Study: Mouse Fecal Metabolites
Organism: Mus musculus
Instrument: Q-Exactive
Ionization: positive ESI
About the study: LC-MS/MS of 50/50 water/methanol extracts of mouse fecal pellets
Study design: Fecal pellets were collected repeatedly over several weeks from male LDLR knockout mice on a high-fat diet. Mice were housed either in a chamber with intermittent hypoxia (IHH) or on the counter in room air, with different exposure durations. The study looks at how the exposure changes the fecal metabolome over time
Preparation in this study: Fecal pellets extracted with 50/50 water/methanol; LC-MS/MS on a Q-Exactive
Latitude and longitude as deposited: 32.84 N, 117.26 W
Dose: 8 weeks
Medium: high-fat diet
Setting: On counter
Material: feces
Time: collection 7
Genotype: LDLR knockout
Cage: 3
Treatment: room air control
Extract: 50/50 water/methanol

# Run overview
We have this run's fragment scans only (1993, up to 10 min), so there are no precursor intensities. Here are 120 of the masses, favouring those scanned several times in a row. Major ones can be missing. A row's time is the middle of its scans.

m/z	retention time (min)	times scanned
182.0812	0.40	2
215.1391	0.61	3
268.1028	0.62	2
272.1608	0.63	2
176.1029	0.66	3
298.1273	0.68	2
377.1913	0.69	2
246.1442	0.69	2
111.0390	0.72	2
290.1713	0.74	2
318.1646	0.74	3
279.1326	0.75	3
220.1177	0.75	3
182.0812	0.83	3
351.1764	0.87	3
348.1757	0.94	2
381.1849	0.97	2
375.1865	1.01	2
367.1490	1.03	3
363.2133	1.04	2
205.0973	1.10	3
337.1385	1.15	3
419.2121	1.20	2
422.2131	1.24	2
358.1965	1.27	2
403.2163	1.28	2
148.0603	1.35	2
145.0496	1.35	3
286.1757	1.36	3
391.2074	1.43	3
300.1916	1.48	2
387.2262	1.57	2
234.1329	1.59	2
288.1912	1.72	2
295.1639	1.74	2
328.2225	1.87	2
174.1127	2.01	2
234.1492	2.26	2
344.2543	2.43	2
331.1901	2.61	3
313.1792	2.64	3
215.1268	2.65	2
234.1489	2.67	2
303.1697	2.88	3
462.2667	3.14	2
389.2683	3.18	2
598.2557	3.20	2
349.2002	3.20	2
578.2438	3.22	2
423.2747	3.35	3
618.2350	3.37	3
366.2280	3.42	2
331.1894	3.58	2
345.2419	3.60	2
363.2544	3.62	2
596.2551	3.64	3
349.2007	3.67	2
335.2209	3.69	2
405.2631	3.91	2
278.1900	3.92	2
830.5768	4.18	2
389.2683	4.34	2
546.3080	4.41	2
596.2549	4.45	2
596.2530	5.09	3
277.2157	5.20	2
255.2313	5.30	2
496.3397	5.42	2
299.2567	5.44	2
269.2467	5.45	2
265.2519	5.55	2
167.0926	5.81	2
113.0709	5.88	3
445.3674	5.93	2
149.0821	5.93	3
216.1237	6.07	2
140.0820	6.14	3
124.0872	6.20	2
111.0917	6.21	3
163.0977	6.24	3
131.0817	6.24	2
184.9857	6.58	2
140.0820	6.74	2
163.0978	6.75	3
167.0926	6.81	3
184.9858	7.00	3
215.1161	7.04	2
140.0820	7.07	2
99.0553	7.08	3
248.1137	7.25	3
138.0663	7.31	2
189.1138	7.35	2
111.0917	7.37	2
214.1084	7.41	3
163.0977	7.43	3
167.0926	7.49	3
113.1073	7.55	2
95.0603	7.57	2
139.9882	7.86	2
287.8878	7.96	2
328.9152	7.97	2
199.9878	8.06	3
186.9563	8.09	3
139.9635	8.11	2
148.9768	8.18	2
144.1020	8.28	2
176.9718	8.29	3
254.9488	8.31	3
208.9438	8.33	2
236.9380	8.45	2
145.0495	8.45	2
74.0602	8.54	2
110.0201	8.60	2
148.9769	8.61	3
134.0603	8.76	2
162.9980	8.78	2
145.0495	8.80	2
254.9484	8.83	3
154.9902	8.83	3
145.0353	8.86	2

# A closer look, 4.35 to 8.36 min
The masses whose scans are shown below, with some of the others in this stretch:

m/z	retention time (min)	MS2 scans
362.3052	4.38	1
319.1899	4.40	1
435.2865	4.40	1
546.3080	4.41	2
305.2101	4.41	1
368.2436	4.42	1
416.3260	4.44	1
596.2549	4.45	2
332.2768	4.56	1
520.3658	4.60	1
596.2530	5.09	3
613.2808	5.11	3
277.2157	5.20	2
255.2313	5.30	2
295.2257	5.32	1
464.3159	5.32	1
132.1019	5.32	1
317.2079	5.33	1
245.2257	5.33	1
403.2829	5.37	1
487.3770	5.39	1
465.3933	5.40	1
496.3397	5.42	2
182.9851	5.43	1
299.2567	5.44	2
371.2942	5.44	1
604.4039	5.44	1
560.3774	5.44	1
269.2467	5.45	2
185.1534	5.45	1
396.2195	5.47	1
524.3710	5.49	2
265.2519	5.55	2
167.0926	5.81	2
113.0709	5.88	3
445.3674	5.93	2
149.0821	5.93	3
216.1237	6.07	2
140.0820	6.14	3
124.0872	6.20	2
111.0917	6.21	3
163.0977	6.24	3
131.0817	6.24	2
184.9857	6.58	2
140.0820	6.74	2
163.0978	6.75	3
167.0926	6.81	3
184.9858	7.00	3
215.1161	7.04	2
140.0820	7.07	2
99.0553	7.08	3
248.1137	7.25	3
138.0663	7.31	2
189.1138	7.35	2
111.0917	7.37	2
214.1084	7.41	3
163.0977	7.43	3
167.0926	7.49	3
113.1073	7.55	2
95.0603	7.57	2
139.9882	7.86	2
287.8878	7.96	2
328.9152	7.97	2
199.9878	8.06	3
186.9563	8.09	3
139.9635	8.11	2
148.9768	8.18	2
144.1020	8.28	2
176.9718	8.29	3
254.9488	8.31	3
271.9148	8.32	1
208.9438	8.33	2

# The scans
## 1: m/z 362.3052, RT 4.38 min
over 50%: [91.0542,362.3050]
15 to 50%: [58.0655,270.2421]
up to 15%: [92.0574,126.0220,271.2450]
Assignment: Likely C[N+](C)(CCCCCCCCCCCCCC(=O)O)Cc1ccccc1 or a close isomer (C23H40NO2, [M]+). (p = 0.76).
Peak assignments:
  m/z 362.3050 C23H40NO2+ precursor
  m/z 270.2421 C16H32NO2+ (loss of C7H8)
  m/z 91.0542 C7H7+
  m/z 58.0655 C3H8N+

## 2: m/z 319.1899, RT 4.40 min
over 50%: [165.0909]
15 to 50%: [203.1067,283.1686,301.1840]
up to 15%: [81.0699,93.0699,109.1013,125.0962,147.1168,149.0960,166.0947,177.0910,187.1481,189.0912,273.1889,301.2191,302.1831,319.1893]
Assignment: Likely formula C19H26O4 ([M+H]+, ion C19H27O4+). (p = 0.83).
Ranked candidates for C19H26O4 [M+H]+:
  Cc1c(C)c2c(c(C)c1O)C=CC(C)(CCCC(C)C(=O)O)O2 (in silico) 12%
  something else 88%
Peak assignments:
  m/z 319.1893 C19H27O4+ precursor
  m/z 283.1686 C19H23O2+ (loss of 2 H2O)
  m/z 203.1067 C13H15O2+
  m/z 189.0912 C12H13O2+
  m/z 187.1481 C14H19+
  m/z 177.0910 C11H13O2+
  m/z 165.0909 C10H13O2+
  m/z 149.0960 C10H13O+
  m/z 147.1168 C11H15+
  m/z 125.0962 C8H13O+
  m/z 109.1013 C8H13+
  m/z 93.0699 C7H9+
  m/z 81.0699 C6H9+

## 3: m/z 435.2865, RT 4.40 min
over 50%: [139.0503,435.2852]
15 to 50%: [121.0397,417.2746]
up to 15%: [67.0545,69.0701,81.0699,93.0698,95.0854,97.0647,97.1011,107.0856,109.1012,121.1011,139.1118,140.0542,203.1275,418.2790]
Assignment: Likely formula C24H38N2O5 ([M+H]+, ion C24H39N2O5+). (p = 0.88).
Peak assignments:
  m/z 435.2852 C24H39N2O5+ precursor
  m/z 417.2746 C24H37N2O4+ (loss of H2O)
  m/z 139.1118 C9H15O+
  m/z 139.0503 C6H7N2O2+
  m/z 121.1011 C9H13+
  m/z 121.0397 C6H5N2O+
  m/z 109.1012 C8H13+
  m/z 97.1011 C7H13+
  m/z 97.0647 C6H9O+
  m/z 95.0854 C7H11+
  m/z 93.0698 C7H9+
  m/z 81.0699 C6H9+
  m/z 69.0701 C5H9+
  m/z 67.0545 C5H7+

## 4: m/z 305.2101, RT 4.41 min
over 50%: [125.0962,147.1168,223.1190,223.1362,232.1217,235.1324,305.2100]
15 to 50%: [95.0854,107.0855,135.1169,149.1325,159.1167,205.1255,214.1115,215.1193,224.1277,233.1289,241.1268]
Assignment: Composition C19H29O3+; not identified further. (p = 1.00).
Peak assignments:
  m/z 305.2100 C19H29O3+ precursor
  m/z 235.1324 C14H19O3+ (loss of C5H10)
  m/z 159.1167 C12H15+
  m/z 149.1325 C11H17+
  m/z 147.1168 C11H15+
  m/z 135.1169 C10H15+
  m/z 125.0962 C8H13O+
  m/z 107.0855 C8H11+
  m/z 95.0854 C7H11+

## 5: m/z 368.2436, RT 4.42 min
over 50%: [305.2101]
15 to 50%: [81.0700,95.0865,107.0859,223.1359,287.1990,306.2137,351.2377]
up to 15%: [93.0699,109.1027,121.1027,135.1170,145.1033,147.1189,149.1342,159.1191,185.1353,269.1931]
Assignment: Likely formula C20H30O5 ([M+NH4]+, ion C20H34NO5+). A better scan would help confirm this. (p = 0.90).
Peak assignments:
  m/z 305.2101 C19H29O3+ (loss of CH5NO2)
  m/z 287.1990 C19H27O2+
  m/z 135.1170 C10H15+
  m/z 107.0859 C8H11+
  m/z 95.0865 C7H11+
  m/z 93.0699 C7H9+
  m/z 81.0700 C6H9+

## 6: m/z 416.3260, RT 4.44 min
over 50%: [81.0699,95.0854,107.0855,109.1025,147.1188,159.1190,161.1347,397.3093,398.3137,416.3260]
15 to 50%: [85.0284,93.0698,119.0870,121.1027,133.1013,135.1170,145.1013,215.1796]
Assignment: Likely formula C27H46O5 ([M+H-2H2O]+, ion C27H43O3+). What was isolated is the M+1 isotope of that ion. (p = 0.75)

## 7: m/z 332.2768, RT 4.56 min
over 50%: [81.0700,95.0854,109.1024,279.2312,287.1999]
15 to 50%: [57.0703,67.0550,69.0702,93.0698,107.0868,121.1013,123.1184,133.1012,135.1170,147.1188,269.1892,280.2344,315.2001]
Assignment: Likely formula C18H34O4 ([M+NH4]+, ion C18H38NO4+). A better scan would help confirm this. (p = 0.90).
Peak assignments:
  m/z 279.2312 C18H31O2+ (loss of 2 H2O + NH3)
  m/z 135.1170 C10H15+
  m/z 133.1012 C10H13+
  m/z 121.1013 C9H13+
  m/z 95.0854 C7H11+
  m/z 93.0698 C7H9+
  m/z 81.0700 C6H9+
  m/z 69.0702 C5H9+
  m/z 67.0550 C5H7+
  m/z 57.0703 C4H9+

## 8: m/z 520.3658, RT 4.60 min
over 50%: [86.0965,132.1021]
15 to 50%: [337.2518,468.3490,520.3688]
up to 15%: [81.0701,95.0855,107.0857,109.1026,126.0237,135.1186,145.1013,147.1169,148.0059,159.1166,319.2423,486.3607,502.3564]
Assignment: Tentative composition C30H50NO6+. (p = 0.55).
Peak assignments:
  m/z 520.3688 C30H50NO6+ precursor
  m/z 159.1166 C12H15+
  m/z 147.1169 C11H15+
  m/z 145.1013 C11H13+
  m/z 132.1021 C6H14NO2+
  m/z 107.0857 C8H11+
  m/z 95.0855 C7H11+
  m/z 86.0965 C5H12N+
  m/z 81.0701 C6H9+

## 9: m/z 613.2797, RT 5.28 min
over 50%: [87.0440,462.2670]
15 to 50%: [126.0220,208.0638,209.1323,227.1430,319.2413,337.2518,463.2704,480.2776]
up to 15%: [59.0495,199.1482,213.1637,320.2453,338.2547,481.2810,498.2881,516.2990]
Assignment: Tentative composition C26H49N2O10S2+. (p = 0.69).
Ranked candidates for C26H45NO10S2 [M+NH4]+:
  3-Sulfocholyltaurine, CC(CCC(=O)NCCS(=O)(=O)O)C1CCC2C3C(O)CC4CC(OS(=O)(=O)O)CCC4(C)C3CC(O)C12C 17%
  CC(CCC(=O)NCCS(=O)(=O)O)C1CCC2C3C(OS(=O)(=O)O)C(O)C4CC(O)CCC4(C)C3CCC12C 5%
  CC(CCC(=O)NCCS(=O)(=O)O)C1CCC2C3C(OS(=O)(=O)O)CC4CC(O)CCC4(C)C3CC(O)C12C 5%
  something else 73%
Peak assignments:
  m/z 516.2990 C26H46NO7S+ (loss of H3NO3S)
  m/z 480.2776 C22H42NO10+
  m/z 462.2670 C22H40NO9+
  m/z 227.1430 C16H19O+
  m/z 213.1637 C16H21+
  m/z 208.0638 C7H14NO4S+
  m/z 199.1482 C15H19+
  m/z 126.0220 C2H8NO3S+
  m/z 87.0440 C4H7O2+
  m/z 59.0495 C3H7O+

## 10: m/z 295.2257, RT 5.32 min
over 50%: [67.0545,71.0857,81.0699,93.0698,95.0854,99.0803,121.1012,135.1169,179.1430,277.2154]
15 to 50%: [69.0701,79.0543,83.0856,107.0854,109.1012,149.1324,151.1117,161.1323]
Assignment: Likely formula C18H30O3 ([M+H]+, ion C18H31O3+). (p = 0.97).
Peak assignments:
  m/z 277.2154 C18H29O2+ (loss of H2O)
  m/z 179.1430 C12H19O+
  m/z 161.1323 C12H17+
  m/z 151.1117 C10H15O+
  m/z 149.1324 C11H17+
  m/z 135.1169 C10H15+
  m/z 121.1012 C9H13+
  m/z 109.1012 C8H13+
  m/z 107.0854 C8H11+
  m/z 99.0803 C6H11O+
  m/z 95.0854 C7H11+
  m/z 93.0698 C7H9+
  m/z 83.0856 C6H11+
  m/z 81.0699 C6H9+
  m/z 79.0543 C6H7+
  m/z 71.0857 C5H11+
  m/z 69.0701 C5H9+
  m/z 67.0545 C5H7+

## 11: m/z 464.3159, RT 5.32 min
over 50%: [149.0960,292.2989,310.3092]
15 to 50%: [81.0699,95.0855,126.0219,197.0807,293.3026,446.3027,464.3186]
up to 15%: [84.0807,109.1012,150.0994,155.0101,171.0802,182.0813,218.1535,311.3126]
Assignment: Probably LPE O-18:2, C23H46NO6P, as [M+H]+. (p = 0.80).
Peak assignments:
  m/z 464.3186 C23H47NO6P+ precursor
  m/z 446.3027 C23H45NO5P+ (loss of H2O)
  m/z 310.3092 C20H40NO+
  m/z 292.2989 C20H38N+
  m/z 218.1535 C14H20NO+
  m/z 182.0813 C9H12NO3+
  m/z 171.0802 C12H11O+
  m/z 155.0101 C3H8O5P+
  m/z 149.0960 C10H13O+
  m/z 109.1012 C8H13+
  m/z 95.0855 C7H11+
  m/z 84.0807 C5H10N+
  m/z 81.0699 C6H9+

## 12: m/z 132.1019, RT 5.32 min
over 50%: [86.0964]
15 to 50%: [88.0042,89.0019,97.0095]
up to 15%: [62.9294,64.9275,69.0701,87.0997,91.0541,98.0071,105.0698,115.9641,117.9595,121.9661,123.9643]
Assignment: Likely formula C6H13NO2 ([M+H]+, ion C6H14NO2+). Much of the strong signal is not assigned to this ion.

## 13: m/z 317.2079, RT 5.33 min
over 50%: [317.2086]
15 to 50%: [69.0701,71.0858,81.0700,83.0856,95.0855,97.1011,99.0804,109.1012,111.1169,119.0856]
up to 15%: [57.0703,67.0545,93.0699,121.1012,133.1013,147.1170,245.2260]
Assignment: Elutes with scan 10, and the two masses fit one molecule, C18H30O3, as [M+H]+ there and [M+Na]+ here. That would make the ion C18H30NaO3+.
Peak assignments:
  m/z 317.2086 C18H30NaO3+ precursor
  m/z 147.1170 C11H15+
  m/z 133.1013 C10H13+
  m/z 121.1012 C9H13+
  m/z 119.0856 C9H11+
  m/z 111.1169 C8H15+
  m/z 109.1012 C8H13+
  m/z 99.0804 C6H11O+
  m/z 97.1011 C7H13+
  m/z 95.0855 C7H11+
  m/z 93.0699 C7H9+
  m/z 83.0856 C6H11+
  m/z 81.0700 C6H9+
  m/z 71.0858 C5H11+
  m/z 69.0701 C5H9+
  m/z 67.0545 C5H7+
  m/z 57.0703 C4H9+

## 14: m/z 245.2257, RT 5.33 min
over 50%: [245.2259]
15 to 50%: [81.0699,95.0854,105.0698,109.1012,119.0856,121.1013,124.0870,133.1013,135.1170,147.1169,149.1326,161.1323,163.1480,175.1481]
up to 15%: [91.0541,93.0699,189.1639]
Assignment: Composition C18H29+; not identified further. (p = 1.00).
Ranked candidates for C18H30O [M+H-H2O]+:
  octadeca-7,9,12,15-tetraen-6-ol, CCC=CCC=CCC=CC=CC(O)CCCCC 44%
  octadeca-3,6,10,12-tetraen-9-ol, CCC=CCC=CCC(O)C=CC=CCCCCC 6%
  octadeca-4,6,9,12-tetraen-3-ol, CCCCCC=CCC=CCC=CC=CC(O)CC 4%
  something else 46%
Peak assignments:
  m/z 245.2259 C18H29+ precursor
  m/z 189.1639 C14H21+ (loss of C4H8)
  m/z 175.1481 C13H19+ (loss of C5H10)
  m/z 163.1480 C12H19+ (loss of C6H10)
  m/z 161.1323 C12H17+ (loss of C6H12)
  m/z 149.1326 C11H17+ (loss of C7H12)
  m/z 147.1169 C11H15+ (loss of C7H14)
  m/z 135.1170 C10H15+
  m/z 133.1013 C10H13+
  m/z 121.1013 C9H13+
  m/z 119.0856 C9H11+
  m/z 109.1012 C8H13+
  m/z 105.0698 C8H9+
  m/z 95.0854 C7H11+
  m/z 93.0699 C7H9+
  m/z 91.0541 C7H7+
  m/z 81.0699 C6H9+

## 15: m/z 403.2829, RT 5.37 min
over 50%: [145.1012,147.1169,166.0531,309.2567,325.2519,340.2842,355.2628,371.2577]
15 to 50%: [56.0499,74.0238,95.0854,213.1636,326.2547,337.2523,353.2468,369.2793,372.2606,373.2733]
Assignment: Tentative composition C25H39O4+. (p = 0.90). Class: Steroids and steroid derivatives.
Peak assignments:
  m/z 373.2733 C24H37O3+ (loss of CH2O)
  m/z 371.2577 C24H35O3+ (loss of CH4O)
  m/z 355.2628 C24H35O2+ (loss of CH4O2)
  m/z 353.2468 C24H33O2+
  m/z 337.2523 C24H33O+
  m/z 325.2519 C23H33O+ (loss of C2H6O3)
  m/z 309.2567 C23H33+ (loss of C2H6O4)
  m/z 213.1636 C16H21+
  m/z 147.1169 C11H15+
  m/z 145.1012 C11H13+
  m/z 95.0854 C7H11+

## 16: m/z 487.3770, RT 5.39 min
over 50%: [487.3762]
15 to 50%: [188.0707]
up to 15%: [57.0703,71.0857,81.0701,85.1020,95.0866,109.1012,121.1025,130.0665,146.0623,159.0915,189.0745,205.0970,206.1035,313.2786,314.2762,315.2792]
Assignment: Small ions: 159.0915 C10H11N2+, 109.1012 C8H13+, 95.0866 C7H11+, 85.1020 C6H13+, 81.0701 C6H9+, 71.0857 C5H11+, 57.0703 C4H9+.

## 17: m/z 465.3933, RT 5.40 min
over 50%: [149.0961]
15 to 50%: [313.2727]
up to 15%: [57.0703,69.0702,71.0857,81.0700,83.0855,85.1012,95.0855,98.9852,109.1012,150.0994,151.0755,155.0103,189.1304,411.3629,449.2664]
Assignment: Formula candidates: C29H53O4+ 0.54. Top candidate: [M+H]+ of C29H52O4. If C29H53O4+: peaks explained: 411.3629 C29H47O+, 313.2727 C19H37O3+, 149.0961 C10H13O+, 109.1012 C8H13+, 95.0855 C7H11+, 81.0700 C6H9+, 71.0857 C5H11+, 57.0703 C4H9+.

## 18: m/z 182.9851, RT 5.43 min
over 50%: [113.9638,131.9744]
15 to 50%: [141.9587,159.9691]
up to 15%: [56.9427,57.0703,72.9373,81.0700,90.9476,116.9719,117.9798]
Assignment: Reads as inorganic or metal-containing ion. (p = 0.80)

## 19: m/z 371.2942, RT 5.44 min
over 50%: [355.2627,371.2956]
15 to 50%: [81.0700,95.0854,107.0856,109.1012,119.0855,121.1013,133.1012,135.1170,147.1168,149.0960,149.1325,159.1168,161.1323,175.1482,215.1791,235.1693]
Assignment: Likely Methyl Deoxycholate, COC(=O)CCC(C)C1CCC2C3CCC4CC(O)CCC4(C)C3CC(O)C12C or a close isomer (C25H42O4, [M+H-2H2O]+). (p = 0.83). Class: Steroids and steroid derivatives.
Ranked candidates:
  Methyl Deoxycholate, COC(=O)CCC(C)C1CCC2C3CCC4CC(O)CCC4(C)C3CC(O)C12C as [M+H-2H2O]+ 48%
  COC(=O)CCC(C)C1CCC2C3C(O)CC4CC(O)CCC4(C)C3CCC12C as [M+H-2H2O]+ 6%
  COC(=O)CCC(C)C1CCC2C3CCC4C=CCCC4(C)C3CC(O)C12C as [M+H-H2O]+ 5%
  COC(=O)CCC(C)C1CCC2C3CCC4CC(O)CCC4(C)C3C(O)CC12C as [M+H-2H2O]+ 5%
  CC(CCC(=O)O)C1(C)CCC2C3C(O)CC4CC(O)CCC4(C)C3CCC21C as [M+H-2H2O]+ 3%
  something else 33%
Peak assignments:
  m/z 371.2956 C25H39O2+ precursor
  m/z 355.2627 C24H35O2+ (loss of CH4)
  m/z 235.1693 C15H23O2+
  m/z 215.1791 C16H23+
  m/z 175.1482 C13H19+
  m/z 161.1323 C12H17+
  m/z 159.1168 C12H15+
  m/z 149.1325 C11H17+
  m/z 149.0960 C10H13O+
  m/z 147.1168 C11H15+
  m/z 135.1170 C10H15+
  m/z 133.1012 C10H13+
  m/z 121.1013 C9H13+
  m/z 119.0855 C9H11+
  m/z 109.1012 C8H13+
  m/z 107.0856 C8H11+
  m/z 95.0854 C7H11+
  m/z 81.0700 C6H9+

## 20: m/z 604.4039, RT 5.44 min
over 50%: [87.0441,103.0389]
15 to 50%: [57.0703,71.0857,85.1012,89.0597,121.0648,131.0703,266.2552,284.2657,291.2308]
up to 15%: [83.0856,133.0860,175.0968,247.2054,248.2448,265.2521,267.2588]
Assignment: [M+NH4]+ of C31H54O10; best candidate, uncertain: CCCCCCCCCc1ccc(OCCOCCOCCOCCOCCOCCOCCOCC(=O)O)cc1. (p = 0.70).
Ranked candidates for C31H54O10 [M+NH4]+:
  CCCCCCCCCc1ccc(OCCOCCOCCOCCOCCOCCOCCOCC(=O)O)cc1 70%
  CCC(C)CCC(CC)c1ccc(OCCOCCOCCOCCOCCOCCOCCOCC(=O)O)cc1 5%
  something else 25%
Peak assignments:
  m/z 291.2308 C19H31O2+
  m/z 265.2521 C18H33O+
  m/z 247.2054 C17H27O+
  m/z 175.0968 C8H15O4+
  m/z 133.0860 C6H13O3+
  m/z 131.0703 C6H11O3+
  m/z 121.0648 C8H9O+
  m/z 103.0389 C4H7O3+
  m/z 89.0597 C4H9O2+
  m/z 87.0441 C4H7O2+
  m/z 85.1012 C6H13+
  m/z 83.0856 C6H11+
  m/z 71.0857 C5H11+
  m/z 57.0703 C4H9+

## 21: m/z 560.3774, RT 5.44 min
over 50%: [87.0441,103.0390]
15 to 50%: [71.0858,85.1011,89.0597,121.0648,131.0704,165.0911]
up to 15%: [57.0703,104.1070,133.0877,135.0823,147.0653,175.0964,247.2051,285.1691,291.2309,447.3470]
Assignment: Tentatively CCCCCCCCCc1ccc(OCCOCCOCCOCCOCCOCCOCC(=O)O)cc1 or a related isomer (C29H50O9, [M+NH4]+). (p = 0.52).
Ranked candidates for C29H50O9 [M+NH4]+:
  CCCCCCCCCc1ccc(OCCOCCOCCOCCOCCOCCOCC(=O)O)cc1 36%
  CCC(C)CCC(CC)c1ccc(OCCOCCOCCOCCOCCOCCOCC(=O)O)cc1 8%
  something else 56%
Peak assignments:
  m/z 447.3470 C28H47O4+
  m/z 291.2309 C19H31O2+
  m/z 285.1691 C15H25O5+
  m/z 247.2051 C17H27O+
  m/z 175.0964 C8H15O4+
  m/z 165.0911 C10H13O2+
  m/z 147.0653 C6H11O4+
  m/z 131.0704 C6H11O3+
  m/z 121.0648 C8H9O+
  m/z 103.0390 C4H7O3+
  m/z 89.0597 C4H9O2+
  m/z 87.0441 C4H7O2+
  m/z 85.1011 C6H13+
  m/z 71.0858 C5H11+
  m/z 57.0703 C4H9+

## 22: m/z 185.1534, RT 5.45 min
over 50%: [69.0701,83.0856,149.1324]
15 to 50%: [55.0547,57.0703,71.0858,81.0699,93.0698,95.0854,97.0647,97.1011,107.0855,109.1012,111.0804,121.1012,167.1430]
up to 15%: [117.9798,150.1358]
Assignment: Likely delta-Undecalactone, CCCCCCC1CCCC(=O)O1 or a close isomer (C11H20O2, [M+H]+). (p = 0.80).
Ranked candidates:
  delta-Undecalactone, CCCCCCC1CCCC(=O)O1 as [M+H]+ 21%
  11-hydroxyundecanoic acid, O=C(O)CCCCCCCCCCO as [M+H-H2O]+ 6%
  CCCCCCC1(C)CCC(=O)O1 as [M+H]+ 4%
  something else 69%
Peak assignments:
  m/z 167.1430 C11H19O+ (loss of H2O)
  m/z 149.1324 C11H17+ (loss of 2 H2O)
  m/z 121.1012 C9H13+
  m/z 111.0804 C7H11O+ (loss of C4H10O)
  m/z 109.1012 C8H13+ (loss of C3H8O2)
  m/z 107.0855 C8H11+
  m/z 97.1011 C7H13+ (loss of C4H8O2)
  m/z 97.0647 C6H9O+ (loss of C5H12O)
  m/z 95.0854 C7H11+ (loss of C4H10O2)
  m/z 93.0698 C7H9+
  m/z 83.0856 C6H11+
  m/z 81.0699 C6H9+
  m/z 71.0858 C5H11+
  m/z 69.0701 C5H9+
  m/z 57.0703 C4H9+
  m/z 55.0547 C4H7+

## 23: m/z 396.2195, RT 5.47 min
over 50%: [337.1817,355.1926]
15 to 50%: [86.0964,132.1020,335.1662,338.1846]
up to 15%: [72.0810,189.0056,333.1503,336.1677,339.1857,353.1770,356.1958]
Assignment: Formula candidates: C21H34NO4S+ 0.52; C24H30NO4+ 0.44. Top candidate: [M+H]+ of C21H33NO4S. If C21H34NO4S+: peaks explained: 355.1926 C19H31O4S+, 353.1770 C19H29O4S+, 337.1817 C19H29O3S+, 335.1662 C19H27O3S+, 333.1503 C19H25O3S+, 132.1020 C6H14NO2+, 86.0964 C5H12N+, 72.0810 C4H10N+.

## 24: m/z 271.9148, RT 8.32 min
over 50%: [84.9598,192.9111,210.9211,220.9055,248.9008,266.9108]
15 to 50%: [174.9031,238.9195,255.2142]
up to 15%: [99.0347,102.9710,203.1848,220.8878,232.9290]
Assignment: Reads as inorganic or metal-containing ion. (p = 0.80)

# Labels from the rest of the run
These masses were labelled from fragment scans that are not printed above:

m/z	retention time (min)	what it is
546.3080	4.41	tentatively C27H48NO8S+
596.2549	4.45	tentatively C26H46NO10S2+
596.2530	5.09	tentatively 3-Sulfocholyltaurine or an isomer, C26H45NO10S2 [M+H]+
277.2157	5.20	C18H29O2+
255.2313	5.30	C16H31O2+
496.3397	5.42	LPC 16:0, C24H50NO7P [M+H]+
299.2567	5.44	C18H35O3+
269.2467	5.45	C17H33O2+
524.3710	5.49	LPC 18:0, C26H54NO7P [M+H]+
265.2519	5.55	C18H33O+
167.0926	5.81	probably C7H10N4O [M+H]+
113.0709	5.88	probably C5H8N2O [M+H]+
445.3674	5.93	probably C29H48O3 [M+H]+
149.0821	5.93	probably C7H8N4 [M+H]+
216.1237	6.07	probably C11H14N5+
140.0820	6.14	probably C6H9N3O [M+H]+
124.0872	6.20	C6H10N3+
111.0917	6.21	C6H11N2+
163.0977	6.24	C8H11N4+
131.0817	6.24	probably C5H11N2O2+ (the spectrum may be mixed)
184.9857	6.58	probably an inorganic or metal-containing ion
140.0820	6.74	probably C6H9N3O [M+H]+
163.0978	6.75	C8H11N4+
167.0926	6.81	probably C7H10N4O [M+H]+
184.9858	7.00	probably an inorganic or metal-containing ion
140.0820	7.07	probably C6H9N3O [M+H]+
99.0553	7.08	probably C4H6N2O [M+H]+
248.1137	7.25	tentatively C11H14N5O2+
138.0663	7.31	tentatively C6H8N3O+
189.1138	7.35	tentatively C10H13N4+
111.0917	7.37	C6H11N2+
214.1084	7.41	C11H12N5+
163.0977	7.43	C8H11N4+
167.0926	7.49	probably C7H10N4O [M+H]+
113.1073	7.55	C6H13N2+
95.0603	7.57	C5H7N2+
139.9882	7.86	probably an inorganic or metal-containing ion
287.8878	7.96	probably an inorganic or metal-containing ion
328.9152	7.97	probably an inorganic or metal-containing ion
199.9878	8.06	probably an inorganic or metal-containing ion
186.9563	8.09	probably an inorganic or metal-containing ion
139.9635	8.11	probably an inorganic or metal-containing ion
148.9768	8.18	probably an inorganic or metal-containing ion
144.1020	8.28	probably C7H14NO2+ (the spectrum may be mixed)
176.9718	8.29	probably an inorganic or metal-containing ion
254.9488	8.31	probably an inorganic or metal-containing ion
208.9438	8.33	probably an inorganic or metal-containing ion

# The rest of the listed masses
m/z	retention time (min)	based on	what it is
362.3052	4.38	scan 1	likely C[N+](C)(CCCCCCCCCCCCCC(=O)O)Cc1ccccc1 or an isomer, C23H40NO2 [M]+
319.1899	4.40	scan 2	probably C19H26O4 [M+H]+
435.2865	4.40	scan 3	probably C24H38N2O5 [M+H]+
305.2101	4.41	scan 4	C19H29O3+
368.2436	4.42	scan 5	probably C20H30O5 [M+NH4]+
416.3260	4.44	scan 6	perhaps an isotope peak of C27H43O3+
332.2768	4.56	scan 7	probably C18H34O4 [M+NH4]+
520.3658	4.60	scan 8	tentatively C30H50NO6+
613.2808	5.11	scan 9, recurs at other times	tentatively C26H49N2O10S2+ (perhaps background, or a peak's tail)
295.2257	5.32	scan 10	probably C18H30O3 [M+H]+
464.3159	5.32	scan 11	likely LPE O-18:2, C23H46NO6P [M+H]+
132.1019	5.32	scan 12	probably C6H13NO2 [M+H]+ (the spectrum may be mixed)
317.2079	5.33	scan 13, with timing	probably [M+Na]+ of the molecule that gives 295.2257 (C18H30O3)
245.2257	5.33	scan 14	C18H29+
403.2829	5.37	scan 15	tentatively C25H39O4+
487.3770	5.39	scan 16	unlabelled
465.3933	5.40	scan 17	unlabelled
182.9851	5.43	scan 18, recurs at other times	probably an inorganic or metal-containing ion (perhaps background, or a peak's tail)
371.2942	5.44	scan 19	likely Methyl Deoxycholate or an isomer, C25H42O4 [M+H-2H2O]+
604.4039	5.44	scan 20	tentatively CCCCCCCCCc1ccc(OCCOCCOCCOCCOCCOCCOCCOCC(=O)O)cc1, C31H54O10 [M+NH4]+, usually a lab contaminant
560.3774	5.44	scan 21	tentatively CCCCCCCCCc1ccc(OCCOCCOCCOCCOCCOCCOCC(=O)O)cc1 or an isomer, C29H50O9 [M+NH4]+, usually a lab contaminant
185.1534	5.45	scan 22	likely delta-Undecalactone or an isomer, C11H20O2 [M+H]+
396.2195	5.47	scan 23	unlabelled
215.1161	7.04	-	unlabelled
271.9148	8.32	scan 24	probably an inorganic or metal-containing ion

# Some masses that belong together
- At 5.32 min, 2 masses probably come from one molecule, C18H30O3: 295.2257 [M+H]+ and 317.2079 [M+Na]+.